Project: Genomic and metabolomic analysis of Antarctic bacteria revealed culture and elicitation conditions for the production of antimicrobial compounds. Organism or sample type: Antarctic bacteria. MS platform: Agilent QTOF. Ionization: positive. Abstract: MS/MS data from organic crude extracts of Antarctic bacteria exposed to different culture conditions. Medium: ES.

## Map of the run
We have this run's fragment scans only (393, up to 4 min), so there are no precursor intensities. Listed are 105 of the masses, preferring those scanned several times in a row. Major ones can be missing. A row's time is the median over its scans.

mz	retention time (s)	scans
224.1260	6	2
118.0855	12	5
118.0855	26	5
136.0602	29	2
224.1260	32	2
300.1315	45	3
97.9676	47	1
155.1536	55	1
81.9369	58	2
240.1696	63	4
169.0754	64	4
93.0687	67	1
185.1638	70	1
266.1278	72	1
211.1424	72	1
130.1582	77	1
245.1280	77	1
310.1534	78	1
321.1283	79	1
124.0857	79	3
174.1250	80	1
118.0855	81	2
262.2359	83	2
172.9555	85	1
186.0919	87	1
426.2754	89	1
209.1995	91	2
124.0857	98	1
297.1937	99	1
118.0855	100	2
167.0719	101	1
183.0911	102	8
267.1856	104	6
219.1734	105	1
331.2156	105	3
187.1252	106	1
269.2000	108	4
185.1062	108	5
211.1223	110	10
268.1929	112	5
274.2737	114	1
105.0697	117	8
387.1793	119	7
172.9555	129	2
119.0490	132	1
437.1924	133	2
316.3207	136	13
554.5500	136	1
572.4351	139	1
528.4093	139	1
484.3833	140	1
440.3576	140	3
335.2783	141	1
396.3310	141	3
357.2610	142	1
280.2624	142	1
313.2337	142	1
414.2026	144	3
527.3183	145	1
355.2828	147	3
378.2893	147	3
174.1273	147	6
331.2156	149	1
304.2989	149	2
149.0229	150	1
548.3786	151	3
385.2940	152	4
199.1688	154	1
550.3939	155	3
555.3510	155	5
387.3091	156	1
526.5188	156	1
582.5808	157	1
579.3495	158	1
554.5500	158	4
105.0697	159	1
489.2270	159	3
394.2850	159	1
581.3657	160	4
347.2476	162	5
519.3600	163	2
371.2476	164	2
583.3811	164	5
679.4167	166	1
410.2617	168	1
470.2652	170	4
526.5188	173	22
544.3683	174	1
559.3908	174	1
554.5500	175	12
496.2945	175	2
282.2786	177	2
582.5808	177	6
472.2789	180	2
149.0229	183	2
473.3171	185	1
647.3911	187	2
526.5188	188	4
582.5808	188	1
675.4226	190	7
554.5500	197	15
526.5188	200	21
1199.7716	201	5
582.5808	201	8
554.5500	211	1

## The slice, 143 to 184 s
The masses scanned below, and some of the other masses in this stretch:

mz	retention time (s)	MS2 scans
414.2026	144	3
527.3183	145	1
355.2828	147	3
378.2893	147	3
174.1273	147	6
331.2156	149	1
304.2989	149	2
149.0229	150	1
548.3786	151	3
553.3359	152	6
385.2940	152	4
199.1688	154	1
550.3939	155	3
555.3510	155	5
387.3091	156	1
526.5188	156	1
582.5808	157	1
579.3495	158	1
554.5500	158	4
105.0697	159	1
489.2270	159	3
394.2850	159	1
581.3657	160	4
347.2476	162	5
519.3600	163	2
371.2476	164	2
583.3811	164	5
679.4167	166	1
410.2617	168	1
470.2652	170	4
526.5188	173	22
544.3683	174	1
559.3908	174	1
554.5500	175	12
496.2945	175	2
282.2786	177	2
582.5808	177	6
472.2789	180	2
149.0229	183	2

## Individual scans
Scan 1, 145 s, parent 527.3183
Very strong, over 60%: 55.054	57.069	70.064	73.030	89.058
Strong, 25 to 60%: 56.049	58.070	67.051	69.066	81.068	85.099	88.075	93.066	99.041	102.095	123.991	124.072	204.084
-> Fragments with one fitting formula: 89.058 C4H9O2+, 88.075 C4H10NO+, 85.099 C6H13+, 70.064 C4H8N+, 57.069 C4H9+, 56.049 C3H6N+, 55.054 C4H7+.

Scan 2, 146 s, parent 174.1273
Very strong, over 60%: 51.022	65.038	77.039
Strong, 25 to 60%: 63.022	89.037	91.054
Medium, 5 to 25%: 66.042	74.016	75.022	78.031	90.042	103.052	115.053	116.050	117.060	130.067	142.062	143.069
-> Ion formula C12H16N+; adduct and structure open. Confidence 1.00.
Annotated peaks:
- 116.050: C8H6N+ loss of C4H10
- 115.053: C9H7+ loss of C3H9N
- 91.054: C7H7+ loss of C5H9N
- 89.037: C7H5+ loss of C5H11N
- 77.039: C6H5+ loss of C6H11N
- 65.038: C5H5+ loss of C7H11N
- 63.022: C5H3+ loss of C7H13N
- 51.022: C4H3+ loss of C8H13N

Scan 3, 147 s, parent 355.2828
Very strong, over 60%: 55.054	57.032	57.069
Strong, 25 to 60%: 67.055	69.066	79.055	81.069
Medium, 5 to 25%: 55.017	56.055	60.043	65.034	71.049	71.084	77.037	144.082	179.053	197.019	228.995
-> Ion formula C21H39O4+; adduct and structure open. Confidence 1.00.
Annotated peaks:
- 81.069: C6H9+
- 79.055: C6H7+
- 71.084: C5H11+
- 71.049: C4H7O+
- 67.055: C5H7+
- 57.069: C4H9+
- 57.032: C3H5O+
- 55.054: C4H7+
- 55.017: C3H3O+

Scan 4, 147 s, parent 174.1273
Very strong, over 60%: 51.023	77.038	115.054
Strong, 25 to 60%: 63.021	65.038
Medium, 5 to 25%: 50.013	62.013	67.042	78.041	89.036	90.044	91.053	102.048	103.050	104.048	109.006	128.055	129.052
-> Ion formula C12H16N+; adduct and structure open. Confidence 1.00.
Annotated peaks:
- 115.054: C9H7+ loss of C3H9N
- 104.048: C7H6N+ loss of C5H10
- 91.053: C7H7+ loss of C5H9N
- 77.038: C6H5+ loss of C6H11N
- 65.038: C5H5+ loss of C7H11N
- 51.023: C4H3+ loss of C8H13N

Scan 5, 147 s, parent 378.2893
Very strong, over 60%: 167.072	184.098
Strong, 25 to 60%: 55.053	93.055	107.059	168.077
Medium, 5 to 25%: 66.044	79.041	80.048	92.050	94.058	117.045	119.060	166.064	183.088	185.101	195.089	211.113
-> Fragments with one fitting formula: 92.050 C6H6N+, 55.053 C4H7+.

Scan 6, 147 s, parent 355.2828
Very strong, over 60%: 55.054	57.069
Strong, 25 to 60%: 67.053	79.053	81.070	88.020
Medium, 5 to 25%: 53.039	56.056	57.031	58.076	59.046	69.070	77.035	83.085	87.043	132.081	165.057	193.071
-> Ion formula C21H39O4+; adduct and structure open. Confidence 1.00.
Annotated peaks:
- 87.043: C4H7O2+
- 83.085: C6H11+
- 81.070: C6H9+
- 79.053: C6H7+
- 69.070: C5H9+
- 67.053: C5H7+
- 57.069: C4H9+
- 55.054: C4H7+
- 53.039: C4H5+

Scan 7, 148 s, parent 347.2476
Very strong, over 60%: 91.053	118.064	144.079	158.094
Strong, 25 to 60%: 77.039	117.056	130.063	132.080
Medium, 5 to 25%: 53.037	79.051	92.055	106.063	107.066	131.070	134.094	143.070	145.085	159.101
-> Best ion formula, uncertain: C24H31N2+. Confidence 0.57.
Chance of each structure for C24H30N2 [M+H]+:
- CC1=CC(C)(C)Nc2ccc(C3(C)CC(C)(C)Nc4ccccc43)cc21, p=0.16
- other, p=0.84
Annotated peaks:
- 158.094: C11H12N+ loss of C13H19N
- 144.079: C10H10N+
- 132.080: C9H10N+
- 130.063: C9H8N+
- 118.064: C8H8N+
- 91.053: C7H7+
- 77.039: C6H5+
- 53.037: C4H5+

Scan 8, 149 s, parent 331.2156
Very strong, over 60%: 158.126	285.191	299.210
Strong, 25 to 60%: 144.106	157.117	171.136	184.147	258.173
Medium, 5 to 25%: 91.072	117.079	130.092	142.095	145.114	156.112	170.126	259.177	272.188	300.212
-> Ion formula C23H27N2+; adduct and structure open. This scan alone may not settle the call. Much of the strong signal is not assigned to this ion.

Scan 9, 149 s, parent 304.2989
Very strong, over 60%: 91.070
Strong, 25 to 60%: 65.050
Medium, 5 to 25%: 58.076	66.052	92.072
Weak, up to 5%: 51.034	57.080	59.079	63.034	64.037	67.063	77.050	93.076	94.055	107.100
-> Ion formula C21H38N+; adduct and structure open. Much of the strong signal is not assigned to this ion.

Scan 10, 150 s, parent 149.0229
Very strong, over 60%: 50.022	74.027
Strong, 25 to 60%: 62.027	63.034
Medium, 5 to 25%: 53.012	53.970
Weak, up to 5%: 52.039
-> Best ion formula, uncertain: C8H5O3+. Much of the strong signal is not assigned to this ion.

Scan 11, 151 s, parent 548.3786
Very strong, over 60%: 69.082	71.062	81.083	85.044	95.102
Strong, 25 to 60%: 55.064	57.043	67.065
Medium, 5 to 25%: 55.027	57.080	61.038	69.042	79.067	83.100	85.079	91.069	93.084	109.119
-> Best ion formula, uncertain: C28H54NO9+. This scan alone may not settle the call. Much of the strong signal is not assigned to this ion.

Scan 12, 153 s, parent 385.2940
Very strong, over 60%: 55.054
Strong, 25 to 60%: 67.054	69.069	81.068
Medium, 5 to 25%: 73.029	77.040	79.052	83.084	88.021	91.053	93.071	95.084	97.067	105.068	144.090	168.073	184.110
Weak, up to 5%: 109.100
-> Best ion formula, uncertain: C22H41O5+. Confidence 0.64.
Annotated peaks:
- 109.100: C8H13+
- 95.084: C7H11+
- 91.053: C7H7+
- 83.084: C6H11+
- 81.068: C6H9+
- 79.052: C6H7+
- 73.029: C3H5O2+
- 69.069: C5H9+
- 67.054: C5H7+
- 55.054: C4H7+

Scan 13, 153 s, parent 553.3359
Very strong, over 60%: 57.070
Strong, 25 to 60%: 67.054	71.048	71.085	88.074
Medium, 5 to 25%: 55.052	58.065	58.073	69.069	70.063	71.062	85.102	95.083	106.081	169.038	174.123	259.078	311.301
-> Fragments with one fitting formula: 88.074 C4H10NO+, 85.102 C6H13+, 71.085 C5H11+, 71.062 C3H7N2+, 70.063 C4H8N+, 69.069 C5H9+, 58.065 C3H8N+, 57.070 C4H9+.

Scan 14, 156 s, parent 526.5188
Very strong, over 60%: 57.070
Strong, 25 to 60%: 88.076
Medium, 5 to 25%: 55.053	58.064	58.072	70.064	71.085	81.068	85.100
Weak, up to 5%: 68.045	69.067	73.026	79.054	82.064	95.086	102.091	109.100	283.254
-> Ion formula C33H68NO3+; adduct and structure open. Confidence 0.96.
Annotated peaks:
- 85.100: C6H13+
- 81.068: C6H9+
- 71.085: C5H11+
- 57.070: C4H9+
- 55.053: C4H7+

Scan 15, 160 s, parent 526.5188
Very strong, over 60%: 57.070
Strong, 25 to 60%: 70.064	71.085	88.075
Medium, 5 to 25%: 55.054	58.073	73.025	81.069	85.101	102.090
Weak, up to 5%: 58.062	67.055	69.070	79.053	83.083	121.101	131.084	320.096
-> Ion formula C33H68NO3+; adduct and structure open. Confidence 0.96.
Annotated peaks:
- 85.101: C6H13+
- 81.069: C6H9+
- 71.085: C5H11+
- 57.070: C4H9+
- 55.054: C4H7+

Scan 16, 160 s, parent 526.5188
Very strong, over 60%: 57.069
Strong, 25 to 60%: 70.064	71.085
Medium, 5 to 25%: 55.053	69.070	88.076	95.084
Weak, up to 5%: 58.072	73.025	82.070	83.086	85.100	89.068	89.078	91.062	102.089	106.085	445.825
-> Ion formula C33H68NO3+; adduct and structure open. Confidence 0.96.
Annotated peaks:
- 95.084: C7H11+
- 71.085: C5H11+
- 69.070: C5H9+
- 57.069: C4H9+
- 55.053: C4H7+

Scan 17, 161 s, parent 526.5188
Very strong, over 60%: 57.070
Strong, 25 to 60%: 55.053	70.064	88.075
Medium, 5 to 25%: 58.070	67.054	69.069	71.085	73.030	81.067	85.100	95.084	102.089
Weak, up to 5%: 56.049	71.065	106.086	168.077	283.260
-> Ion formula C33H68NO3+; adduct and structure open. Confidence 0.96.
Annotated peaks:
- 95.084: C7H11+
- 85.100: C6H13+
- 71.085: C5H11+
- 69.069: C5H9+
- 67.054: C5H7+
- 57.070: C4H9+
- 55.053: C4H7+

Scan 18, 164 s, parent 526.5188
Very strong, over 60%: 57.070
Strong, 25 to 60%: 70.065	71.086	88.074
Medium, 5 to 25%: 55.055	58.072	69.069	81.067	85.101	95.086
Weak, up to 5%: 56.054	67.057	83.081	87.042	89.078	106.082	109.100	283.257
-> Ion formula C33H68NO3+; adduct and structure open. Confidence 0.96.
Annotated peaks:
- 109.100: C8H13+
- 95.086: C7H11+
- 85.101: C6H13+
- 71.086: C5H11+
- 69.069: C5H9+
- 57.070: C4H9+
- 55.055: C4H7+

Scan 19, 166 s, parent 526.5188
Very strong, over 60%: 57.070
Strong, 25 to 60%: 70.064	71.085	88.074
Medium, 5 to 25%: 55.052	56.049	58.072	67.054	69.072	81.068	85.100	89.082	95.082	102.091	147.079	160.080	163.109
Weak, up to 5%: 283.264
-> Ion formula C33H68NO3+; adduct and structure open. Confidence 0.96.
Annotated peaks:
- 85.100: C6H13+
- 81.068: C6H9+
- 71.085: C5H11+
- 67.054: C5H7+
- 57.070: C4H9+

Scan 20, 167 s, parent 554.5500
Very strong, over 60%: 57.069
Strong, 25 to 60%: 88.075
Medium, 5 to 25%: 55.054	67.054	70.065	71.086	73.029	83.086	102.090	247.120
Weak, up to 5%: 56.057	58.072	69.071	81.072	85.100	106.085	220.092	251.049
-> Best ion formula, uncertain: C35H72NO3+. Confidence 0.88.
Annotated peaks:
- 83.086: C6H11+
- 73.029: C3H5O2+
- 71.086: C5H11+
- 69.071: C5H9+
- 67.054: C5H7+
- 57.069: C4H9+
- 55.054: C4H7+

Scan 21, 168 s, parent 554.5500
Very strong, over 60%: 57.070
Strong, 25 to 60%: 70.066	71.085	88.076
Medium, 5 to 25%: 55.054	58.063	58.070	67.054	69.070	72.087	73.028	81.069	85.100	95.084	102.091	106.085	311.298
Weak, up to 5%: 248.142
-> Best ion formula, uncertain: C35H72NO3+. Confidence 0.88.
Annotated peaks:
- 95.084: C7H11+
- 85.100: C6H13+
- 81.069: C6H9+
- 73.028: C3H5O2+
- 71.085: C5H11+
- 69.070: C5H9+
- 67.054: C5H7+
- 57.070: C4H9+
- 55.054: C4H7+

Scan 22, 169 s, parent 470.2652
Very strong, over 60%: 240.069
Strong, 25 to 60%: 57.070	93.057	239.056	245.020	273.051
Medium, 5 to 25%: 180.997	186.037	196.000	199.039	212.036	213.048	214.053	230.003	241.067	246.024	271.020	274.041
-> Candidate ion formulas, none certain: C23H40N3O5S+, score 0.09. Fragments with one fitting formula: 57.070 C4H9+.

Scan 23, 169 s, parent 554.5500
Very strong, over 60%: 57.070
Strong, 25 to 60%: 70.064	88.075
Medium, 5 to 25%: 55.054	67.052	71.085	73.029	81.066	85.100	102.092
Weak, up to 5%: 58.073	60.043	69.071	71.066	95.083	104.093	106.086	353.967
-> Best ion formula, uncertain: C35H72NO3+. Confidence 0.88.
Annotated peaks:
- 85.100: C6H13+
- 73.029: C3H5O2+
- 71.085: C5H11+
- 69.071: C5H9+
- 57.070: C4H9+
- 55.054: C4H7+

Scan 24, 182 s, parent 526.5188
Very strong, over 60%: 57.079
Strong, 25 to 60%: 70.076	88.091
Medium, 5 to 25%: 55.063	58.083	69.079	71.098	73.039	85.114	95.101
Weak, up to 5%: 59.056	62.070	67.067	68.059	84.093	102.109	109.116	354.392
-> Ion formula C33H68NO3+; adduct and structure open. This scan alone may not settle the call. Much of the strong signal is not assigned to this ion.

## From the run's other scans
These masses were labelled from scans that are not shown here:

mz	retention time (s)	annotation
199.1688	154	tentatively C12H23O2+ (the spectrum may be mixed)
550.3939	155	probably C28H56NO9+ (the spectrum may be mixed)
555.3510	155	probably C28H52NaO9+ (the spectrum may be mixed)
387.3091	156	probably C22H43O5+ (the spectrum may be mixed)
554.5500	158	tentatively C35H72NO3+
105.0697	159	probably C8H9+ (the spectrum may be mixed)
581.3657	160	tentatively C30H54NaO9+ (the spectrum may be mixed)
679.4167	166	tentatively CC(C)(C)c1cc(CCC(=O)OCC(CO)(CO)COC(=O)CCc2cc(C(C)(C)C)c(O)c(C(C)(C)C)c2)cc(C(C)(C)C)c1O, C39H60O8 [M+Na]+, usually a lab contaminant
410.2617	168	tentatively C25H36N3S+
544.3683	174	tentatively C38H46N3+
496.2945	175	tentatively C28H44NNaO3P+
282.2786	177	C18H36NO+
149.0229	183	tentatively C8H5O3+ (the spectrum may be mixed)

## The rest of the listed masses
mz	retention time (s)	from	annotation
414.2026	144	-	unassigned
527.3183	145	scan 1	unassigned
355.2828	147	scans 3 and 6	C21H39O4+
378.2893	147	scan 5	unassigned
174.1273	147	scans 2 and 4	C12H16N+
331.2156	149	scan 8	probably C23H27N2+ (the spectrum may be mixed)
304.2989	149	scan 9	probably C21H38N+ (the spectrum may be mixed)
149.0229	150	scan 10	tentatively C8H5O3+ (the spectrum may be mixed)
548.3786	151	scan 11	tentatively C28H54NO9+ (the spectrum may be mixed)
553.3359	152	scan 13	unassigned
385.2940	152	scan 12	tentatively C22H41O5+
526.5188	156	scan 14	C33H68NO3+
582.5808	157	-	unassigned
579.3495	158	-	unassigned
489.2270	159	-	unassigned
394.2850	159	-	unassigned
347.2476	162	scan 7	tentatively C24H31N2+
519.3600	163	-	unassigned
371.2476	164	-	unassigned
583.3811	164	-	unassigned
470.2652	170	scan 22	unassigned
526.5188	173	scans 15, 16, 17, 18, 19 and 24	C33H68NO3+
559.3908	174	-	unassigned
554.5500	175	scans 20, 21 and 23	tentatively C35H72NO3+
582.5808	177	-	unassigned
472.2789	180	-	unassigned